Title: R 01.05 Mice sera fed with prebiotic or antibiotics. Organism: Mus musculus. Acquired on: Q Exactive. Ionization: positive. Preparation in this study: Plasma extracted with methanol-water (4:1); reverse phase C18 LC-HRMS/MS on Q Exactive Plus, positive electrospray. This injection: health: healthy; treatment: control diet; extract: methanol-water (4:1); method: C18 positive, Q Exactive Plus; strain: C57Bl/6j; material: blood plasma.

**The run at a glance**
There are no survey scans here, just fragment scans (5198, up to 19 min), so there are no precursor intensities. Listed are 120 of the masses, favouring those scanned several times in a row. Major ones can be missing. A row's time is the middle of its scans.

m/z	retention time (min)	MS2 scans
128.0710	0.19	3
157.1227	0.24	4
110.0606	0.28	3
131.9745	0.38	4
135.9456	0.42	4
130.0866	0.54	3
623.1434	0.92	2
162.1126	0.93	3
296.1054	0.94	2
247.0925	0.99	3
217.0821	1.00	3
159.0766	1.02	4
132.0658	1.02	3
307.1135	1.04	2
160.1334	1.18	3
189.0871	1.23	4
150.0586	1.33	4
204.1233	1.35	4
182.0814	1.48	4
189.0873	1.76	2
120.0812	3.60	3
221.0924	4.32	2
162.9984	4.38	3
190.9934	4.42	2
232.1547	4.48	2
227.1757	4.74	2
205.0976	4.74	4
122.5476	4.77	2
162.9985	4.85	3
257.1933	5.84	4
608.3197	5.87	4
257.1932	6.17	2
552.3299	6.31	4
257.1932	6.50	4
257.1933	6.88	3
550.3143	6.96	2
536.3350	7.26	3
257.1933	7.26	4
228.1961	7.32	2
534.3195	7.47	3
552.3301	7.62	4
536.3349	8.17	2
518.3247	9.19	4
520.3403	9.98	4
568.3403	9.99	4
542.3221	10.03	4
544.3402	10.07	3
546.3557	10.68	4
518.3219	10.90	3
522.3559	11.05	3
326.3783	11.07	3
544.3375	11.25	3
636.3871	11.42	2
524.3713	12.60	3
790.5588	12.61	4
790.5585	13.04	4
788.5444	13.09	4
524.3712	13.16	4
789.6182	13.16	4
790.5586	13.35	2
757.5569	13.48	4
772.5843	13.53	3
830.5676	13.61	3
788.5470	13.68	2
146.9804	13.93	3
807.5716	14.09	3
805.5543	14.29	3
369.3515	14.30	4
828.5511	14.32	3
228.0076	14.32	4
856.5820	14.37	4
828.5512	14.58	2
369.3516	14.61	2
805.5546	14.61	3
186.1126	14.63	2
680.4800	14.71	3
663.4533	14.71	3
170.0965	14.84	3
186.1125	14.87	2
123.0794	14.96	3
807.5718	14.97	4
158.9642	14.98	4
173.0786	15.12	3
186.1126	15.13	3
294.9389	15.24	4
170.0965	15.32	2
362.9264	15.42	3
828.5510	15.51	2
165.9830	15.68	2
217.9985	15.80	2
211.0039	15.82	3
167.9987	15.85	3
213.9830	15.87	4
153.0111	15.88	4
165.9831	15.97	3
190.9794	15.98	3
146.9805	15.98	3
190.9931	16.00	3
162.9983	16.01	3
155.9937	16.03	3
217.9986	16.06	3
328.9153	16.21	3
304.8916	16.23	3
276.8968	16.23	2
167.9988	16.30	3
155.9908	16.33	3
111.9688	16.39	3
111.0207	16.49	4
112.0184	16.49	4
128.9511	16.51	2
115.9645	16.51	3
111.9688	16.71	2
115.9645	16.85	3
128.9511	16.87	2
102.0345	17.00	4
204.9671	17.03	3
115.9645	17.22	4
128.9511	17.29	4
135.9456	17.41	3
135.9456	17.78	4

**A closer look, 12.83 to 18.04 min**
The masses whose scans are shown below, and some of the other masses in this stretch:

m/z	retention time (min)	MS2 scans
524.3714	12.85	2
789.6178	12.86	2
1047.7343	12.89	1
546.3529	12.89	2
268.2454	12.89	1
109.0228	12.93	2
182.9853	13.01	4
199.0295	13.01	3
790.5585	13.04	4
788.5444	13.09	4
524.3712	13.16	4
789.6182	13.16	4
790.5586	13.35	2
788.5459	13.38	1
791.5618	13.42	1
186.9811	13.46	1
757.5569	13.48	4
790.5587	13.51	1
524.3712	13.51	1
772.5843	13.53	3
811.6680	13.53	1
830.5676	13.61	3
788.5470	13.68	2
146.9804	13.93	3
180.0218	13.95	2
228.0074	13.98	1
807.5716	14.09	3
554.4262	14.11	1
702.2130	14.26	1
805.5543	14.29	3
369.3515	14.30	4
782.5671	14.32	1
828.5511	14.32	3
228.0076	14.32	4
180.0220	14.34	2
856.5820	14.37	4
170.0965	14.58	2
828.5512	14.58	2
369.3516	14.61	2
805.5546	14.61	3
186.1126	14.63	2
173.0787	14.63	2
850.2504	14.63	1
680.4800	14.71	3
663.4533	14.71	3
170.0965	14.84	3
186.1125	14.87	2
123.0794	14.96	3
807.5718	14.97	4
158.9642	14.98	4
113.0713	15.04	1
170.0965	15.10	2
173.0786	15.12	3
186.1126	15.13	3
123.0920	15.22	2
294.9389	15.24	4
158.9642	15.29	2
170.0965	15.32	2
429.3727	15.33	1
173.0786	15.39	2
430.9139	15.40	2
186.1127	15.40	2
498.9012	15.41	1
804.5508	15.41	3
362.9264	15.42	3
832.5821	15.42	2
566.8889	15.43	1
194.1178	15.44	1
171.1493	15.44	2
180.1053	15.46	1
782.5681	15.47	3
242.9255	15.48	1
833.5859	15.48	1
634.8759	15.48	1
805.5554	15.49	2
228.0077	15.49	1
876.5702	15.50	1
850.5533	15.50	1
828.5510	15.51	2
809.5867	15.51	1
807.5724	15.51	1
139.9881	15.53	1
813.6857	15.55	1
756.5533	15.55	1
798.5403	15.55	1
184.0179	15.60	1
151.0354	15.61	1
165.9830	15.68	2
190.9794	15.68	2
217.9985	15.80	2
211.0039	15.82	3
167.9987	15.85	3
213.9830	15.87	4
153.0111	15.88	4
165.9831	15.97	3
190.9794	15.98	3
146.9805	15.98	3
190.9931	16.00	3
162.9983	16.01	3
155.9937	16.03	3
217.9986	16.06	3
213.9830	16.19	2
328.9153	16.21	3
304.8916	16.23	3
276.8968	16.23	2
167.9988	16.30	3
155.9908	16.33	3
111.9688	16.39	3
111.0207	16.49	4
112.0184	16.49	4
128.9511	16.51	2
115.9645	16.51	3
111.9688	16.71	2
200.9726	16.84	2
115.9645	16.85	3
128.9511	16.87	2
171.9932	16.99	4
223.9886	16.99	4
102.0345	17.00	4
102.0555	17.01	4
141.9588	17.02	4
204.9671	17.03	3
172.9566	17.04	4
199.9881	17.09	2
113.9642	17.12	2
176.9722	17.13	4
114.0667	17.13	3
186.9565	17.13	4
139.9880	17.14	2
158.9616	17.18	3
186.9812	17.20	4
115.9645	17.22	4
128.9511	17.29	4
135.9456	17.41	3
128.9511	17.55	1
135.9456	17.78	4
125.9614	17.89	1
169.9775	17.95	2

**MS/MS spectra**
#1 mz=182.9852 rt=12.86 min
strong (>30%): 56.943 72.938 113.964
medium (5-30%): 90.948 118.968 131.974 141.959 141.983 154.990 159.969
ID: Likely inorganic or metal-containing ion.

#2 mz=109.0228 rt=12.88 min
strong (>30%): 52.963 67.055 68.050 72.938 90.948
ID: Likely inorganic or metal-containing ion. This scan alone may not settle the call.

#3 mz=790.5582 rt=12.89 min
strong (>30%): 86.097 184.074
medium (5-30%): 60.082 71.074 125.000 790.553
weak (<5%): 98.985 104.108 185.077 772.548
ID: Tentatively the lipid PC 34:2;O2 (C42H80NO10P, [M+H]+).
Fragment ions:
- m/z 60.082 C3H10N+
- m/z 86.097 C5H12N+
- m/z 125.000 C2H6O4P+
- m/z 184.074 C5H15NO4P+

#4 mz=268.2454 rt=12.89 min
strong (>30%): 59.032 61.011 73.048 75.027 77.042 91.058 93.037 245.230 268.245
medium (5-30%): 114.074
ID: Unassigned.

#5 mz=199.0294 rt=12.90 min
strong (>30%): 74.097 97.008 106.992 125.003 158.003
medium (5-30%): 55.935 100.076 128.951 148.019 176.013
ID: Unassigned.

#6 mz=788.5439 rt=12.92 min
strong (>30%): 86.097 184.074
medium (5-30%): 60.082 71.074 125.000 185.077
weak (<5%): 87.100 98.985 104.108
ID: Likely the lipid PS 36:2 (C42H78NO10P, [M+H]+).
Fragment ions:
- m/z 60.082 C3H10N+
- m/z 86.097 C5H12N+
- m/z 104.108 C5H14NO+
- m/z 125.000 C2H6O4P+
- m/z 184.074 C5H15NO4P+

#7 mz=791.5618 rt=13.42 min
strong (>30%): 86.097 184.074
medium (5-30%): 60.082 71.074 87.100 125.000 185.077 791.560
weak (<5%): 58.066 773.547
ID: Unknown.

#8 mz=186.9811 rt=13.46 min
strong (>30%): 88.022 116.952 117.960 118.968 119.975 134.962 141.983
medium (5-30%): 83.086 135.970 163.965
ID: Likely inorganic or metal-containing ion.

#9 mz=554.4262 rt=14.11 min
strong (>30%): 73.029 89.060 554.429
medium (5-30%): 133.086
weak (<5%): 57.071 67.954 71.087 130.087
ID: C28H60NO9+; most likely C28H56O9 as [M+NH4]+. No structure assigned.
Fragment ions:
- m/z 57.071 C4H9+
- m/z 73.029 C3H5O2+
- m/z 89.060 C4H9O2+
- m/z 133.086 C6H13O3+
- m/z 554.429 C28H60NO9+ (precursor)
Ranked candidates for C28H56O9 [M+NH4]+:
- 0.25 CCCCCCCCCCCCCC(=O)OCCOCCOCCOCCOCCOCCOCCO
- 0.75 other

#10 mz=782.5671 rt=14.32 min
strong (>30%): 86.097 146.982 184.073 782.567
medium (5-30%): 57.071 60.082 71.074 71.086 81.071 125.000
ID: Composition C42H82NNaO8P+; not identified further.
Fragment ions:
- m/z 57.071 C4H9+
- m/z 60.082 C3H10N+
- m/z 71.086 C5H11+
- m/z 81.071 C6H9+
- m/z 86.097 C5H12N+
- m/z 146.982 C2H5NaO4P+
- m/z 782.567 C42H82NNaO8P+ (precursor)

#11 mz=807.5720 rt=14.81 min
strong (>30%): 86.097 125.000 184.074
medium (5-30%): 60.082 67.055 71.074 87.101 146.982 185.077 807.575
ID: Likely the lipid PC 38:6 (C46H80NO8P, [M+H]+). What was isolated is the M+1 isotope of that ion.

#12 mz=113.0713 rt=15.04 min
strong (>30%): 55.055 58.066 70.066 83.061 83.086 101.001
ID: Composition C5H9N2O+; not identified further.
Fragment ions:
- m/z 55.055 C4H7+
- m/z 58.066 C3H8N+
- m/z 70.066 C4H8N+
- m/z 83.061 C4H7N2+

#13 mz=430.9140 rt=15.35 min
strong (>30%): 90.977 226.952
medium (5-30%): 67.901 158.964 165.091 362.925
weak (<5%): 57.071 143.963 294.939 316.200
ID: Likely salt cluster ion.

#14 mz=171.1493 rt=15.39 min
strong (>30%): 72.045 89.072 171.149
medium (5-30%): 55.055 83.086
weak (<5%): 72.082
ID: C9H19N2O+; most likely C9H18N2O as [M+H]+. No structure assigned.
Fragment ions:
- m/z 55.055 C4H7+
- m/z 72.045 C3H6NO+
- m/z 72.082 C4H10N+
- m/z 83.086 C6H11+
- m/z 89.072 C3H9N2O+
- m/z 171.149 C9H19N2O+ (precursor)
Ranked candidates for C9H18N2O [M+H]+:
- 0.28 3-Cyclohexyl-1,1-dimethylurea, CN(C)C(=O)NC1CCCCC1
- 0.72 other

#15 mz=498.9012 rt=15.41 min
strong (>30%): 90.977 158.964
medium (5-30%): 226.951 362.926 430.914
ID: Likely salt cluster ion.

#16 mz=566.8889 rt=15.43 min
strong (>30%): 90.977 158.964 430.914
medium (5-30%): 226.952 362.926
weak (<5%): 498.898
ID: Likely salt cluster ion.

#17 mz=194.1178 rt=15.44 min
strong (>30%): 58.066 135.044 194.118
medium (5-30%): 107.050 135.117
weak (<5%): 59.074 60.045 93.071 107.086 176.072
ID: [M]+ of C11H16NO2; best candidate, uncertain: (4-carboxyphenyl)methyl-trimethylazanium, C[N+](C)(C)Cc1ccc(C(=O)O)cc1.
Fragment ions:
- m/z 58.066 C3H8N+
- m/z 60.045 C2H6NO+
- m/z 107.050 C7H7O+
- m/z 107.086 C8H11+
- m/z 135.044 C8H7O2+
- m/z 135.117 C10H15+
- m/z 194.118 C11H16NO2+ (precursor)
Ranked candidates for C11H16NO2 [M]+:
- 0.56 (4-carboxyphenyl)methyl-trimethylazanium, C[N+](C)(C)Cc1ccc(C(=O)O)cc1
- 0.06 (3-carboxyphenyl)methyl-trimethylazanium, C[N+](C)(C)Cc1cccc(C(=O)O)c1
- 0.38 other

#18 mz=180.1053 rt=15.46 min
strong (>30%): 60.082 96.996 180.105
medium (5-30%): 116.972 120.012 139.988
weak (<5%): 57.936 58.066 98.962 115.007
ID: Unknown.

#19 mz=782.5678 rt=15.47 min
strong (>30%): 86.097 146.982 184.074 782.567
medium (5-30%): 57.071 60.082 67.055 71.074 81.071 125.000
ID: Composition C42H82NNaO8P+; not identified further. Class: Glycerophospholipids.
Fragment ions:
- m/z 57.071 C4H9+
- m/z 60.082 C3H10N+
- m/z 67.055 C5H7+
- m/z 81.071 C6H9+
- m/z 86.097 C5H12N+
- m/z 146.982 C2H5NaO4P+
- m/z 782.567 C42H82NNaO8P+ (precursor)

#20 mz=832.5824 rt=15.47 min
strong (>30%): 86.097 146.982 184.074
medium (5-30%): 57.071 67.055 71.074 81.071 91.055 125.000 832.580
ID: Tentatively the lipid PC 38:4 (C46H84NO8P, [M+Na]+).
Fragment ions:
- m/z 57.071 C4H9+
- m/z 67.055 C5H7+
- m/z 81.071 C6H9+
- m/z 86.097 C5H12N+
- m/z 91.055 C7H7+
- m/z 146.982 C2H5NaO4P+
- m/z 832.580 C46H84NNaO8P+ (precursor)

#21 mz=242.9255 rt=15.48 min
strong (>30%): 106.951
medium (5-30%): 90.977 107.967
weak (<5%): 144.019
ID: Likely salt cluster ion: C3H3O6Na3K+.

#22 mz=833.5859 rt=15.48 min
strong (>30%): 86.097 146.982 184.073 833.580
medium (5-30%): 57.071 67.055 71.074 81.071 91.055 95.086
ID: No annotation.

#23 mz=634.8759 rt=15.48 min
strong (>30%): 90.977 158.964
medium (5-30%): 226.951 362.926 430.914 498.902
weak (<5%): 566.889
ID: Likely salt cluster ion.

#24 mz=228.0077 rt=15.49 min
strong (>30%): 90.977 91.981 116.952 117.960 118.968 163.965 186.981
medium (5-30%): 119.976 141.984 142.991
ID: Likely inorganic or metal-containing ion.

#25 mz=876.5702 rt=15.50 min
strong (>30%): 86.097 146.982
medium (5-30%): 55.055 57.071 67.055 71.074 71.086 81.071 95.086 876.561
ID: Unassigned.

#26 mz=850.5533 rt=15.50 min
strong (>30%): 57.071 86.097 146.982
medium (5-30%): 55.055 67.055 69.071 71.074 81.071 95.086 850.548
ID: Unknown.

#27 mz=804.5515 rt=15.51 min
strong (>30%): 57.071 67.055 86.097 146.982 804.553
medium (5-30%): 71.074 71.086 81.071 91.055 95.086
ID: C44H80NNaO8P+; most likely C44H80NO8P as [M+Na]+. No structure assigned.
Fragment ions:
- m/z 57.071 C4H9+
- m/z 67.055 C5H7+
- m/z 71.086 C5H11+
- m/z 81.071 C6H9+
- m/z 86.097 C5H12N+
- m/z 91.055 C7H7+
- m/z 95.086 C7H11+
- m/z 146.982 C2H5NaO4P+
- m/z 804.553 C44H80NNaO8P+ (precursor)

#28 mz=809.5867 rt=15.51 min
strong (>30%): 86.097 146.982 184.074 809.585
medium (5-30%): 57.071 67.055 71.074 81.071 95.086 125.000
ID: Unassigned.

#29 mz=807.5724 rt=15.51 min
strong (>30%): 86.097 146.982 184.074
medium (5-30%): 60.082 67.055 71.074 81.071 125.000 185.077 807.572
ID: Likely the lipid PC 38:6 (C46H80NO8P, [M+H]+). What was isolated is the M+1 isotope of that ion.

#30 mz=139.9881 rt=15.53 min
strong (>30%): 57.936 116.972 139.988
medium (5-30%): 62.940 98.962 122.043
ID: Likely inorganic or metal-containing ion.

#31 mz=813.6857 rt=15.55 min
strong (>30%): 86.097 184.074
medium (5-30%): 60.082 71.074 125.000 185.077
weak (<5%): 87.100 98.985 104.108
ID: [M+H]+ of SM 42:2;O2, C47H93N2O6P.
Fragment ions:
- m/z 60.082 C3H10N+
- m/z 86.097 C5H12N+
- m/z 104.108 C5H14NO+
- m/z 125.000 C2H6O4P+
- m/z 184.074 C5H15NO4P+

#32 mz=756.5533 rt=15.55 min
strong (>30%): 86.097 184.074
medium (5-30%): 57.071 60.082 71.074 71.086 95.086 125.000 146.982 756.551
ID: [M+H]+ of PC 34:3, C42H78NO8P.
Fragment ions:
- m/z 57.071 C4H9+
- m/z 60.082 C3H10N+
- m/z 71.086 C5H11+
- m/z 86.097 C5H12N+
- m/z 95.086 C7H11+
- m/z 125.000 C2H6O4P+
- m/z 184.074 C5H15NO4P+
- m/z 756.551 C42H79NO8P+ (precursor)

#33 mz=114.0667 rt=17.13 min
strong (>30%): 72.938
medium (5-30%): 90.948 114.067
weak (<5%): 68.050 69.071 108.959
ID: Ion formula probably C4H8N3O+. Some main peaks are unassigned, so the spectrum may be mixed.

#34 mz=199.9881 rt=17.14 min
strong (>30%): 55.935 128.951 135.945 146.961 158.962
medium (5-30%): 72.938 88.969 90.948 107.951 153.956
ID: Likely inorganic or metal-containing ion.

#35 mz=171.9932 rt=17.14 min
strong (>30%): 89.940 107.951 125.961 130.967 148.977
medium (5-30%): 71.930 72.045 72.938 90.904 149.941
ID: Likely inorganic or metal-containing ion.

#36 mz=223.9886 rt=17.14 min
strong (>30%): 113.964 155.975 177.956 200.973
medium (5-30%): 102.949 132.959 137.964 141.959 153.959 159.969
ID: Likely inorganic or metal-containing ion.

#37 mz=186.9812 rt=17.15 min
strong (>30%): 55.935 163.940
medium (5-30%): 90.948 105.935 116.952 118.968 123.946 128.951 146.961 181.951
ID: Likely inorganic or metal-containing ion.

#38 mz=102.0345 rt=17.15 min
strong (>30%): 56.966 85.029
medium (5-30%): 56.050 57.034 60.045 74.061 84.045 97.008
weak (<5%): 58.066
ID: Unknown.

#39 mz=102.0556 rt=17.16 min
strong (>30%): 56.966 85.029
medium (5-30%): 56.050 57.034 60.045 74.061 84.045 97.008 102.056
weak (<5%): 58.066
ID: C4H8NO2+; most likely C4H7NO2 as [M+H]+. No structure assigned.
Fragment ions:
- m/z 56.050 C3H6N+
- m/z 57.034 C3H5O+
- m/z 60.045 C2H6NO+
- m/z 74.061 C3H8NO+
- m/z 84.045 C4H6NO+
- m/z 85.029 C4H5O2+
- m/z 102.056 C4H8NO2+ (precursor)
Ranked candidates for C4H7NO2 [M+H]+:
- 0.17 Acetoacetamide, CC(=O)CC(N)=O
- 0.83 other

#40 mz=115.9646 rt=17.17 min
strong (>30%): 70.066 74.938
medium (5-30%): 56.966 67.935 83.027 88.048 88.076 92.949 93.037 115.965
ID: No annotation.

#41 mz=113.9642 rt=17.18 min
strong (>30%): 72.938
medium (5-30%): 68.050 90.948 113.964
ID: Likely iron adduct ion: FeC2H4NO+. This scan alone may not settle the call.

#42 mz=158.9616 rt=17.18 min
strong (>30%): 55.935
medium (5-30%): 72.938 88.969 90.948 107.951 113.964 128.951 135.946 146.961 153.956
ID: Likely salt cluster ion.

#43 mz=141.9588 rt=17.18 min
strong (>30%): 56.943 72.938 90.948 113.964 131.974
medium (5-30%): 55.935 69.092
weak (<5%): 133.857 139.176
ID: Likely inorganic or metal-containing ion.

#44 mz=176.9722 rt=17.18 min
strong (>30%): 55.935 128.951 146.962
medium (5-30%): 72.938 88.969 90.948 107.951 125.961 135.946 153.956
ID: Likely inorganic or metal-containing ion.

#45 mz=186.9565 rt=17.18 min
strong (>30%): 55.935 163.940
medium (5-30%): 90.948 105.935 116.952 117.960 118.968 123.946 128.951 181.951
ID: Likely inorganic or metal-containing ion.

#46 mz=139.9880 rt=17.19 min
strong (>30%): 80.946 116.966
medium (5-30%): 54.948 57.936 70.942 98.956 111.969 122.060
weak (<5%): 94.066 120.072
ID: Likely inorganic or metal-containing ion.

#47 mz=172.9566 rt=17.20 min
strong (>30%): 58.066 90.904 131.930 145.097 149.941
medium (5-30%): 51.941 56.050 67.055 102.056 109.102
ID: Likely inorganic or metal-containing ion.

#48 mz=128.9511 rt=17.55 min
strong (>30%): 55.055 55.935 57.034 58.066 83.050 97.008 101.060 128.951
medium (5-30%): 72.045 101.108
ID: Ion formula probably C2H3Cl2O2+. This spectrum alone may not be enough to confirm it. Some main peaks are unassigned, so the spectrum may be mixed.

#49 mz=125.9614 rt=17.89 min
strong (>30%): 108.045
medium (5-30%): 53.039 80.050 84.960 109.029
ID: Unassigned.

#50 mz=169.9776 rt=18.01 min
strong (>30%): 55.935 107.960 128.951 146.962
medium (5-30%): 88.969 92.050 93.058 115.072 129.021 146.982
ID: Likely inorganic or metal-containing ion.

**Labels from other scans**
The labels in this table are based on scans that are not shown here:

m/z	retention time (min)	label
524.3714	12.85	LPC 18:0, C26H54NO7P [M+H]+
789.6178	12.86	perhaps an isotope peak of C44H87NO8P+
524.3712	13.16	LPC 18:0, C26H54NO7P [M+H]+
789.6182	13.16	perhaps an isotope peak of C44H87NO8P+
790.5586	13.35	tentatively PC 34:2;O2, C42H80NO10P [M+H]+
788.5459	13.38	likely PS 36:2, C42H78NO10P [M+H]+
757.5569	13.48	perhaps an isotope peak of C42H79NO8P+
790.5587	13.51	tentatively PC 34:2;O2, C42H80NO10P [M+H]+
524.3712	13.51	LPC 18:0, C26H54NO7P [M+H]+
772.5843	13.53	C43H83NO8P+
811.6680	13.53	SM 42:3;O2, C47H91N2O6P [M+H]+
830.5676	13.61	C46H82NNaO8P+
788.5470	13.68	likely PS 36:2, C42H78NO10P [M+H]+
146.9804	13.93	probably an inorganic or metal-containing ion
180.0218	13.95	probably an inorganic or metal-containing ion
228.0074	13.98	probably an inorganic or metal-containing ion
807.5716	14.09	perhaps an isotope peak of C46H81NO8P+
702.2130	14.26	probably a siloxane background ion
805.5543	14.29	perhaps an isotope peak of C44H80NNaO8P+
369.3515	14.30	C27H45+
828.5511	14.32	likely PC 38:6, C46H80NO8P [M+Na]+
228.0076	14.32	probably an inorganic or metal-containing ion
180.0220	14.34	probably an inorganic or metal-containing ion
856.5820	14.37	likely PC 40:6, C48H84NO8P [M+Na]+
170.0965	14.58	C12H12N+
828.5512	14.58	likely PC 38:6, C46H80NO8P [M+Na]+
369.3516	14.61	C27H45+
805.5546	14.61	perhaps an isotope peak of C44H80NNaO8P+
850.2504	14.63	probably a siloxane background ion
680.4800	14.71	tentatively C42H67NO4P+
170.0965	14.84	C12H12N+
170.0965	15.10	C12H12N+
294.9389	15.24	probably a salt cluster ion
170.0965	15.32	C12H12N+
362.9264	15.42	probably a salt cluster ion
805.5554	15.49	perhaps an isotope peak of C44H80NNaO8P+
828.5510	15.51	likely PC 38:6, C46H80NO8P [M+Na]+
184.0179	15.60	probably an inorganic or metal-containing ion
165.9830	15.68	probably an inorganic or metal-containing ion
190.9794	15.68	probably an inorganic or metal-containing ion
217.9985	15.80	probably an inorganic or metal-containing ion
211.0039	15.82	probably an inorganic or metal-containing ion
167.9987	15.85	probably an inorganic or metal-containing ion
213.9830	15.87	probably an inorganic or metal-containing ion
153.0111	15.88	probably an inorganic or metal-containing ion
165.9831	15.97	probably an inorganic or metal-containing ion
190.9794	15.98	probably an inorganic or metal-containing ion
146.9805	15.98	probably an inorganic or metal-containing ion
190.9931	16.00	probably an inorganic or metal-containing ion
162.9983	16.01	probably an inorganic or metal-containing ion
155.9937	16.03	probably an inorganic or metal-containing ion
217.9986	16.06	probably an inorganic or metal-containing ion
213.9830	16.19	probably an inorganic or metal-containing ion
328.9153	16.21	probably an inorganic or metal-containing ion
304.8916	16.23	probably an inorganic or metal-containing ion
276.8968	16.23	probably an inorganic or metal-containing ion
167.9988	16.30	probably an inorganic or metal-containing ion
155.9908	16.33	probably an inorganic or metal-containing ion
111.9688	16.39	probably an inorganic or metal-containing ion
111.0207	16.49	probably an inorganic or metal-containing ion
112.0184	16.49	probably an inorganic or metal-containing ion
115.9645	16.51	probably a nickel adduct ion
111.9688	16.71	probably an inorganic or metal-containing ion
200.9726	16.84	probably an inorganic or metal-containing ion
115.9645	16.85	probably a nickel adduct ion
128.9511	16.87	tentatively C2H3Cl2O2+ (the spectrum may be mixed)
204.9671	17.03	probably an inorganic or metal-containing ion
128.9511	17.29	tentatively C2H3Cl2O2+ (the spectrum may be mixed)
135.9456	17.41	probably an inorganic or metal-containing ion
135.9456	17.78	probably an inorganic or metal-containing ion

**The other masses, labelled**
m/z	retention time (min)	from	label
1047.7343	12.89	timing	probably [2M+H]+ of the molecule that gives 524.3714 (LPC 18:0)
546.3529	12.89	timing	probably [M+Na]+ of the molecule that gives 524.3714 (LPC 18:0)
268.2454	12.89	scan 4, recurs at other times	unlabelled (perhaps background, or a peak's tail)
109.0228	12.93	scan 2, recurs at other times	probably an inorganic or metal-containing ion (perhaps background, or a peak's tail)
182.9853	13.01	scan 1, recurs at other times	probably an inorganic or metal-containing ion (perhaps background, or a peak's tail)
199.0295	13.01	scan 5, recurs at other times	unlabelled (perhaps background, or a peak's tail)
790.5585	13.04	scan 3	tentatively PC 34:2;O2, C42H80NO10P [M+H]+
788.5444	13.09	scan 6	likely PS 36:2, C42H78NO10P [M+H]+
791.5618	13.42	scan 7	unlabelled
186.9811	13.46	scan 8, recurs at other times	probably an inorganic or metal-containing ion (perhaps background, or a peak's tail)
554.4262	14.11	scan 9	probably C28H56O9 [M+NH4]+, in a PEG-type series, so probably a contaminant
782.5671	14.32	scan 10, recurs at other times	C42H82NNaO8P+ (perhaps background, or a peak's tail)
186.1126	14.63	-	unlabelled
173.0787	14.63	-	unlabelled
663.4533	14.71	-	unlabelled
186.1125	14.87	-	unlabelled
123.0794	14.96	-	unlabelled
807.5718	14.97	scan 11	perhaps an isotope peak of C46H81NO8P+
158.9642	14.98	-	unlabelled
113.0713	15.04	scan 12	C5H9N2O+
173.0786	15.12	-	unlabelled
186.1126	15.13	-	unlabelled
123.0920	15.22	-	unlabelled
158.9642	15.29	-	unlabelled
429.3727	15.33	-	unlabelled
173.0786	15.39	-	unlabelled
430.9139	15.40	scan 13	probably a salt cluster ion
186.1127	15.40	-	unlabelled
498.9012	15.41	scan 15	probably a salt cluster ion
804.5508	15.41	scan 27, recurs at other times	probably C44H80NO8P [M+Na]+ (perhaps background, or a peak's tail)
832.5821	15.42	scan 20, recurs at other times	tentatively PC 38:4, C46H84NO8P [M+Na]+ (perhaps background, or a peak's tail)
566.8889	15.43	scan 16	probably a salt cluster ion
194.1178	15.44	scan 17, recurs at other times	tentatively (4-carboxyphenyl)methyl-trimethylazanium, C11H16NO2 [M]+, usually a lab contaminant (perhaps background, or a peak's tail)
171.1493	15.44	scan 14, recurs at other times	probably C9H18N2O [M+H]+ (perhaps background, or a peak's tail)
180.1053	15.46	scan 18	unlabelled
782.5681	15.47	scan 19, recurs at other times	C42H82NNaO8P+ (perhaps background, or a peak's tail)
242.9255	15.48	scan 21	probably a salt cluster ion
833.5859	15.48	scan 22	unlabelled
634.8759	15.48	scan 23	probably a salt cluster ion
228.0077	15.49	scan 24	probably an inorganic or metal-containing ion
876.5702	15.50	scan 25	unlabelled
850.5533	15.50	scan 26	unlabelled
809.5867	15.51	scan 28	unlabelled
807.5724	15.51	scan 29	perhaps an isotope peak of C46H81NO8P+
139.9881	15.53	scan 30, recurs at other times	probably an inorganic or metal-containing ion (perhaps background, or a peak's tail)
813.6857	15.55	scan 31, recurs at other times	SM 42:2;O2, C47H93N2O6P [M+H]+ (perhaps background, or a peak's tail)
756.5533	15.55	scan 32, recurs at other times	PC 34:3, C42H78NO8P [M+H]+ (perhaps background, or a peak's tail)
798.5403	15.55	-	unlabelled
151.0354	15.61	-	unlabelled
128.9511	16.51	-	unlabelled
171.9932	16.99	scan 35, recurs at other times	probably an inorganic or metal-containing ion (perhaps background, or a peak's tail)
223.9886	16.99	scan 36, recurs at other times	probably an inorganic or metal-containing ion (perhaps background, or a peak's tail)
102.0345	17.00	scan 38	unlabelled
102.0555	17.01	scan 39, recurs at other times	probably C4H7NO2 [M+H]+ (perhaps background, or a peak's tail)
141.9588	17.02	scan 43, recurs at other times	probably an inorganic or metal-containing ion (perhaps background, or a peak's tail)
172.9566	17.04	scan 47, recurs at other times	probably an inorganic or metal-containing ion (perhaps background, or a peak's tail)
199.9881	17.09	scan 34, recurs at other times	probably an inorganic or metal-containing ion (perhaps background, or a peak's tail)
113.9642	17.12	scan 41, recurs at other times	probably an iron adduct ion (perhaps background, or a peak's tail)
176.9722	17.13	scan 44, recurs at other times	probably an inorganic or metal-containing ion (perhaps background, or a peak's tail)
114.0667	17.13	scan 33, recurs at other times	tentatively C4H8N3O+ (the spectrum may be mixed) (perhaps background, or a peak's tail)
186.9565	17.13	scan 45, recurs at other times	probably an inorganic or metal-containing ion (perhaps background, or a peak's tail)
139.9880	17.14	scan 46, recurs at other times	probably an inorganic or metal-containing ion (perhaps background, or a peak's tail)
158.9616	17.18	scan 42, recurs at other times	probably a salt cluster ion (perhaps background, or a peak's tail)
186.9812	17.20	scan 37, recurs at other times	probably an inorganic or metal-containing ion (perhaps background, or a peak's tail)
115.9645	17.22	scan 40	unlabelled
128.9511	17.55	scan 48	tentatively C2H3Cl2O2+ (the spectrum may be mixed)
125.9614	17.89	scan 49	unlabelled
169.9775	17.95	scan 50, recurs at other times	probably an inorganic or metal-containing ion (perhaps background, or a peak's tail)

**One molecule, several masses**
- At 12.85 min, 3 masses probably come from one molecule, LPC 18:0 (C26H54NO7P): 524.3714 [M+H]+, 546.3529 [M+Na]+ and 1047.7343 [2M+H]+.